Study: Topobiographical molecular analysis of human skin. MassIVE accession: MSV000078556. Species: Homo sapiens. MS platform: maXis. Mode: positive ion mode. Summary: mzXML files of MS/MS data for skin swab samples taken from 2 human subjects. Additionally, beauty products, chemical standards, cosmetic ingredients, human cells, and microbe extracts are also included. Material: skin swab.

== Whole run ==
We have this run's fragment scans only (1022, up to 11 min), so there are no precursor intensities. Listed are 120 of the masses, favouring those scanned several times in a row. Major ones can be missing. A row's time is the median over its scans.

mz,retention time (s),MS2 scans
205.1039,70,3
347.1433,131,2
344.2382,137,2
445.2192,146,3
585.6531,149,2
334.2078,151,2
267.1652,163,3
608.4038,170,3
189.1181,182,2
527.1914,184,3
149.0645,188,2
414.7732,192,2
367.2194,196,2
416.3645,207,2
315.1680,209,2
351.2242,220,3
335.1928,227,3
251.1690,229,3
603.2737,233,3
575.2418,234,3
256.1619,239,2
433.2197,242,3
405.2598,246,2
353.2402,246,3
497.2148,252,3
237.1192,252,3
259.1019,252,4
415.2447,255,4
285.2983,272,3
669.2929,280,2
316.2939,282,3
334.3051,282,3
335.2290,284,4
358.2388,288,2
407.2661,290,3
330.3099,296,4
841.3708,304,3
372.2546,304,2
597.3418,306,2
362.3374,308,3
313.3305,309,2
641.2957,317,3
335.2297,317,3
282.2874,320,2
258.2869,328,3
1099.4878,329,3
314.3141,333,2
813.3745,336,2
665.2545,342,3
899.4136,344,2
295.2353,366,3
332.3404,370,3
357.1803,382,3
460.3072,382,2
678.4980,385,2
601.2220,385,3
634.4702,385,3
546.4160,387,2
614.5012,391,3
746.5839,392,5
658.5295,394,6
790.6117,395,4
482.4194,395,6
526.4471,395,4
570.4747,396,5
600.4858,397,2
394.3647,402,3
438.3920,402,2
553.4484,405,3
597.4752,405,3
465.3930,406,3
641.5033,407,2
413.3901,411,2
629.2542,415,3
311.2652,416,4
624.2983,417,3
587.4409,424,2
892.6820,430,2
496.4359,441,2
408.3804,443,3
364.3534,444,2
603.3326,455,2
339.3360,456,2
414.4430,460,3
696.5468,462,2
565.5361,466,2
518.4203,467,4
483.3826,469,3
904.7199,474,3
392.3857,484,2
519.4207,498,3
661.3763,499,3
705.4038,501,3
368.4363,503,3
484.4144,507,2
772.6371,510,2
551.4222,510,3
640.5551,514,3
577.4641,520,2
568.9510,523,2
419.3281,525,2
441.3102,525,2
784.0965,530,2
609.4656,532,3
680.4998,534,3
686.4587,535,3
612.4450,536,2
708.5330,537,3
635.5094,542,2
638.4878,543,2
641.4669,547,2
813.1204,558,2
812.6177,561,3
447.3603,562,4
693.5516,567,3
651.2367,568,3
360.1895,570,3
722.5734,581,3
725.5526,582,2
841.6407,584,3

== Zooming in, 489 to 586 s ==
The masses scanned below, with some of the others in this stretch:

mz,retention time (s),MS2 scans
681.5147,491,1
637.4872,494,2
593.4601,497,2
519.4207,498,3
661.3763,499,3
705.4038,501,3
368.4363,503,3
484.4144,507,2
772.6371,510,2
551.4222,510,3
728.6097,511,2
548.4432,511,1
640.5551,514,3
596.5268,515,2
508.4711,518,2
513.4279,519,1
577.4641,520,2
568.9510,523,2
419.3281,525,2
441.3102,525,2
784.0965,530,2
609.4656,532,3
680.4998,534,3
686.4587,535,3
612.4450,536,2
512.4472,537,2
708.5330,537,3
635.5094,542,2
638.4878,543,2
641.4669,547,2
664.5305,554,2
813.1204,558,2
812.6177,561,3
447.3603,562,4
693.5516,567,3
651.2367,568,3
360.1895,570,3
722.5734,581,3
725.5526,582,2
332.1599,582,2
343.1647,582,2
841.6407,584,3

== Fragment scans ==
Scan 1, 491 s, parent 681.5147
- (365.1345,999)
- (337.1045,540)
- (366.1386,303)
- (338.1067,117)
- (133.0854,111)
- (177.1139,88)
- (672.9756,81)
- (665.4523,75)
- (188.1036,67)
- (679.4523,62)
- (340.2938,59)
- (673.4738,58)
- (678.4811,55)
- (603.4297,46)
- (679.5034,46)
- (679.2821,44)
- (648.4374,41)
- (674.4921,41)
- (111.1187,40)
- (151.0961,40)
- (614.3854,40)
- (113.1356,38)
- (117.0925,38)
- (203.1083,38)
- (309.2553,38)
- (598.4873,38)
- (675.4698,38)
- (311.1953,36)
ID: Ion formula probably C36H73O11+. Another ion of the same compound would help confirm this.

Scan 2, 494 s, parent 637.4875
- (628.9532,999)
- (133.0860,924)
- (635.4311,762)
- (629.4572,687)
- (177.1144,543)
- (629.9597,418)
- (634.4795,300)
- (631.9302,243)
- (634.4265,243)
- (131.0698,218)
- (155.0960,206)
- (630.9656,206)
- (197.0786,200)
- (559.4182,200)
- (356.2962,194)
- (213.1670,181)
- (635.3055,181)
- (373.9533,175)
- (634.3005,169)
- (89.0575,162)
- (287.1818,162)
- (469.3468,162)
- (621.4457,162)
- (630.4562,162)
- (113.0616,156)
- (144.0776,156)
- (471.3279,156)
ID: Ion formula probably C34H69O10+. Another ion of the same compound would help confirm this.

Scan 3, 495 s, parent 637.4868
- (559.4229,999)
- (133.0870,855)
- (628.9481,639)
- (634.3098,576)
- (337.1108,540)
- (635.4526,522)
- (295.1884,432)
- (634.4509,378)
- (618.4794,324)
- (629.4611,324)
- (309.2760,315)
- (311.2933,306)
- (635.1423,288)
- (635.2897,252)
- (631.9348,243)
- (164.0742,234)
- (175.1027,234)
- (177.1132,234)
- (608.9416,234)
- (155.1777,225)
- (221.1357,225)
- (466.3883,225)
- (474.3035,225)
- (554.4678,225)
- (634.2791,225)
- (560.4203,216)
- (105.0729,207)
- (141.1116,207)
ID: Ion formula probably C34H69O10+. Another ion of the same compound would help confirm this.

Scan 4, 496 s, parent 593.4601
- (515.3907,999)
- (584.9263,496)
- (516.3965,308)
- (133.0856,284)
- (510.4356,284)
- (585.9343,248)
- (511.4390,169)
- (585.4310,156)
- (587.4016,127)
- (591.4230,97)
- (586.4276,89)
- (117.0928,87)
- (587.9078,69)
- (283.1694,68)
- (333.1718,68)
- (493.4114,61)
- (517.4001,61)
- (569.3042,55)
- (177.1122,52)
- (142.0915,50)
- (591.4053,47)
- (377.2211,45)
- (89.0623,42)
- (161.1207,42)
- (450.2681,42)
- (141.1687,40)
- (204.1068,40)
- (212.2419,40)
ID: Ion formula probably C32H65O9+. Another ion of the same compound would help confirm this.

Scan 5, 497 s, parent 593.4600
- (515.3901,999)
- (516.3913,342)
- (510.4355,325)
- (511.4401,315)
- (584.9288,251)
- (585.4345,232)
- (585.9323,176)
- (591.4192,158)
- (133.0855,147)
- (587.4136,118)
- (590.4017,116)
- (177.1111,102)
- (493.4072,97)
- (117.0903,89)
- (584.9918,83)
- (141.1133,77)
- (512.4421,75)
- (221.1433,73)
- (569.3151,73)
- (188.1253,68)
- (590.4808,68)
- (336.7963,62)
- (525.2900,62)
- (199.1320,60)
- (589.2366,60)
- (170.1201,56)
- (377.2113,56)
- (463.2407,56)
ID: Ion formula probably C32H65O9+. Another ion of the same compound would help confirm this.

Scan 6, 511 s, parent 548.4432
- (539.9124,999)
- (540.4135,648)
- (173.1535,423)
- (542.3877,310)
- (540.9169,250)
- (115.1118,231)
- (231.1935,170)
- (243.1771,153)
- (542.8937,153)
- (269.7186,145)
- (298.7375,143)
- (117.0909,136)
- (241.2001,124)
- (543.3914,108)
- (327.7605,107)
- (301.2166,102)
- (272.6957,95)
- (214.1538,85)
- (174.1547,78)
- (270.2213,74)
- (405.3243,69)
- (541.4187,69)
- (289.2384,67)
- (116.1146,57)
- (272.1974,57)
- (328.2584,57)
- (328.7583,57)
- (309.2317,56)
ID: Ion formula probably C30H60NO7+. What was isolated is the M+2 isotope of that ion.

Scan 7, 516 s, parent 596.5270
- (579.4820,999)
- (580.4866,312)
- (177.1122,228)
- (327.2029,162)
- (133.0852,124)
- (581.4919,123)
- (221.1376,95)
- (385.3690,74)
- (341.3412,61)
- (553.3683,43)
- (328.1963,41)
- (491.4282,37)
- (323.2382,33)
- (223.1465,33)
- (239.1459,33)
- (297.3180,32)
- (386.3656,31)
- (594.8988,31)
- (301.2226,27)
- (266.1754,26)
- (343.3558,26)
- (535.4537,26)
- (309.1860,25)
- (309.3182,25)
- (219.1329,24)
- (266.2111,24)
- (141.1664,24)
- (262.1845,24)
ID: Ion formula probably C36H70NO5+.

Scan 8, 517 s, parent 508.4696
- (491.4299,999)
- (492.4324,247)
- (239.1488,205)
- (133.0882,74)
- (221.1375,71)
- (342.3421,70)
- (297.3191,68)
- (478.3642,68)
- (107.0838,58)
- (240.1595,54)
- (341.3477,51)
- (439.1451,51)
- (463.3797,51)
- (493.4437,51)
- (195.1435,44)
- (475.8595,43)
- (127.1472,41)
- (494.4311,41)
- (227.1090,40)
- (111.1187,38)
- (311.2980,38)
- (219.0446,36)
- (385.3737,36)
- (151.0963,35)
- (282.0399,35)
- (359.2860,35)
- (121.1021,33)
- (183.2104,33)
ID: Ion formula probably C32H62NO3+. A better scan would help confirm this.

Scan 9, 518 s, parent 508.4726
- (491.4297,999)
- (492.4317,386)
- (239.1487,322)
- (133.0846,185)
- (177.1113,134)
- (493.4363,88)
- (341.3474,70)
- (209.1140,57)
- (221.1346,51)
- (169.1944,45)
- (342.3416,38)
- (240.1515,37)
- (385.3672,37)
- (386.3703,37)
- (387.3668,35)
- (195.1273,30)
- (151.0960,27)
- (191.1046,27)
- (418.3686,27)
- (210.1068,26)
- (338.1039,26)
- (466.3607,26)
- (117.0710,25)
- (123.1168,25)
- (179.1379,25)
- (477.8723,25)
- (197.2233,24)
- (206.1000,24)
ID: Ion formula probably C32H62NO3+. A better scan would help confirm this.

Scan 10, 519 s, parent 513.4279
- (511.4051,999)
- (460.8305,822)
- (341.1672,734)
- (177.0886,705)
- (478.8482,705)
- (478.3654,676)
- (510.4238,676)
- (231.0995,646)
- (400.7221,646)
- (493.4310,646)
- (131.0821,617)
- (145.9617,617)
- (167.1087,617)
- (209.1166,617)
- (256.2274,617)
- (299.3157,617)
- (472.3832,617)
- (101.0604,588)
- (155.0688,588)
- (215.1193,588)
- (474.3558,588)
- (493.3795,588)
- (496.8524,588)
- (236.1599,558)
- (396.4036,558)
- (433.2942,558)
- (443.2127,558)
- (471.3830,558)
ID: Ion formula probably C32H58NaO3+. Another ion of the same compound would help confirm this.

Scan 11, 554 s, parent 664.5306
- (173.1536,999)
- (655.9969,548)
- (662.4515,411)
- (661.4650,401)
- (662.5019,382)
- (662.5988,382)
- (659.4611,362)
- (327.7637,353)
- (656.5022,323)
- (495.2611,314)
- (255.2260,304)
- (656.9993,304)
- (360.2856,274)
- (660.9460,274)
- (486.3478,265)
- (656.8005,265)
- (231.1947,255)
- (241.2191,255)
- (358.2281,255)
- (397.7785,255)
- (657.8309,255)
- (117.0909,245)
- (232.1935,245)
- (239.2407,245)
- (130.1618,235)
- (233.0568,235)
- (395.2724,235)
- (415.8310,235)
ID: Ion formula probably C36H74NO9+. A better scan would help confirm this.

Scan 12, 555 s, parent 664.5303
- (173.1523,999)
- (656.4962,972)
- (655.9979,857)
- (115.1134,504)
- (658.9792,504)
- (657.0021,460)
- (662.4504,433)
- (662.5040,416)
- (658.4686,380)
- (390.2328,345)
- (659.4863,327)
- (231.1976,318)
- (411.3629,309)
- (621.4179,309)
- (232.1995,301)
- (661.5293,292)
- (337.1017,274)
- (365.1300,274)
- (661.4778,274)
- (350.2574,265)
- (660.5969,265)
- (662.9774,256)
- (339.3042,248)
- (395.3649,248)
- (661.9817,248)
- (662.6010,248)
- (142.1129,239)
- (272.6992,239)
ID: Ion formula probably C36H74NO9+. A better scan would help confirm this.

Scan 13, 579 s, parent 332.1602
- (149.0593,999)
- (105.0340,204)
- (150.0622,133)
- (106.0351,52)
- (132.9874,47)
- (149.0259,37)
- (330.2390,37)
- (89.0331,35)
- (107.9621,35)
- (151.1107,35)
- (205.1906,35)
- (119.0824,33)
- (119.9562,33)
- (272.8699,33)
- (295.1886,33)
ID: Likely formula C16H23ClO4 ([M+NH4]+, ion C16H27ClNO4+). A better scan would help confirm this.
Chance of each structure for C16H23ClO4 [M+NH4]+:
- 17% O=C(OCCOCCOCCCCCCl)c1ccccc1 (in silico)
- 83% other
Peak assignments:
- 105.0340: C7H5O+
- 149.0593: C9H9O2+

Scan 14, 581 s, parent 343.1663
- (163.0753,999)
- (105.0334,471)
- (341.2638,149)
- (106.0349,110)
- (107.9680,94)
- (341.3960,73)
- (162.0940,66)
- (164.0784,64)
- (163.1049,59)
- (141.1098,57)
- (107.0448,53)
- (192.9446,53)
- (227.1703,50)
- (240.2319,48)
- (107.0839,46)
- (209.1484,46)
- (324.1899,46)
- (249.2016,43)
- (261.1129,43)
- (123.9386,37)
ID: Ion formula probably C19H23N2O4+. A better scan would help confirm this.
Peak assignments:
- 105.0334: C7H5O+
- 107.0448: C2H7N2O3+
- 107.0839: C8H11+
- 163.0753: C10H11O2+
- 163.1049: C6H15N2O3+

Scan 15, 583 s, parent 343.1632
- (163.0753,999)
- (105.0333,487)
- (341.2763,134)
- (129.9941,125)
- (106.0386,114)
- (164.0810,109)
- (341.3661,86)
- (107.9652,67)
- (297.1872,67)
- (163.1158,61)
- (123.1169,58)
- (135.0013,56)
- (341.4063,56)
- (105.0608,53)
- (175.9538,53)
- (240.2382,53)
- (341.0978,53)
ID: Ion formula probably C19H23N2O4+. A better scan would help confirm this.
Peak assignments:
- 105.0333: C7H5O+
- 123.1169: C9H15+
- 163.0753: C10H11O2+

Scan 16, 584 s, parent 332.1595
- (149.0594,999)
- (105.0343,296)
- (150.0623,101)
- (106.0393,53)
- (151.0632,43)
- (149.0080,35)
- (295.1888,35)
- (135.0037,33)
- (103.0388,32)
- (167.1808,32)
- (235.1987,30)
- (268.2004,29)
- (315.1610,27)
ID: Ion formula probably C16H27ClNO4+. A better scan would help confirm this.
Chance of each structure for C16H23ClO4 [M+NH4]+:
- 14% O=C(OCCOCCOCCCCCCl)c1ccccc1 (in silico)
- 86% other
Peak assignments:
- 105.0343: C7H5O+
- 149.0594: C9H9O2+

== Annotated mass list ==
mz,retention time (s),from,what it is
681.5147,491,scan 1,"tentatively C36H73O11+, in a PEG-type series, so probably a contaminant"
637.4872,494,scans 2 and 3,"tentatively C34H69O10+, in a PEG-type series, so probably a contaminant"
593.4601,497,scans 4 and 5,"tentatively C32H65O9+, in a PEG-type series, so probably a contaminant"
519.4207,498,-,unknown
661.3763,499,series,"probably an ethoxylated polymer, one of a series with steps of C2H4O"
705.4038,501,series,"probably an ethoxylated polymer, one of a series with steps of C2H4O"
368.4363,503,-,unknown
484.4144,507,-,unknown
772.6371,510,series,"probably an ethoxylated polymer, one of a series with steps of C2H4O"
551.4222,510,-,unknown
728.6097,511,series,"probably an ethoxylated polymer, one of a series with steps of C2H4O"
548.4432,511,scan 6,perhaps an isotope peak of C30H60NO7+
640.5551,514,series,"probably an ethoxylated polymer, one of a series with steps of C2H4O"
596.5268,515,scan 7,"tentatively C36H70NO5+, in a PEG-type series, so probably a contaminant"
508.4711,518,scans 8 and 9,tentatively C32H62NO3+
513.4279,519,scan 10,tentatively C32H58NaO3+
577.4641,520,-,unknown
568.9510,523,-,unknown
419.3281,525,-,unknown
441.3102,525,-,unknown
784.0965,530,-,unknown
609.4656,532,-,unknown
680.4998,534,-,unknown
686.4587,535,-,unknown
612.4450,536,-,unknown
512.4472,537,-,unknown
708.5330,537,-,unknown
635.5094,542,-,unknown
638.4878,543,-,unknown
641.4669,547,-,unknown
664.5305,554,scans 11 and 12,tentatively C36H74NO9+
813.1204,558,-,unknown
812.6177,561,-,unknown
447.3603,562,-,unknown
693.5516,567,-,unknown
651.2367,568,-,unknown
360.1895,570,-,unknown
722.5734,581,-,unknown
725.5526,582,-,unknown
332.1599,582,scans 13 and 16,probably C16H23ClO4 [M+NH4]+
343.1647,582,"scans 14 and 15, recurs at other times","tentatively C19H23N2O4+ (perhaps background, or a peak's tail)"
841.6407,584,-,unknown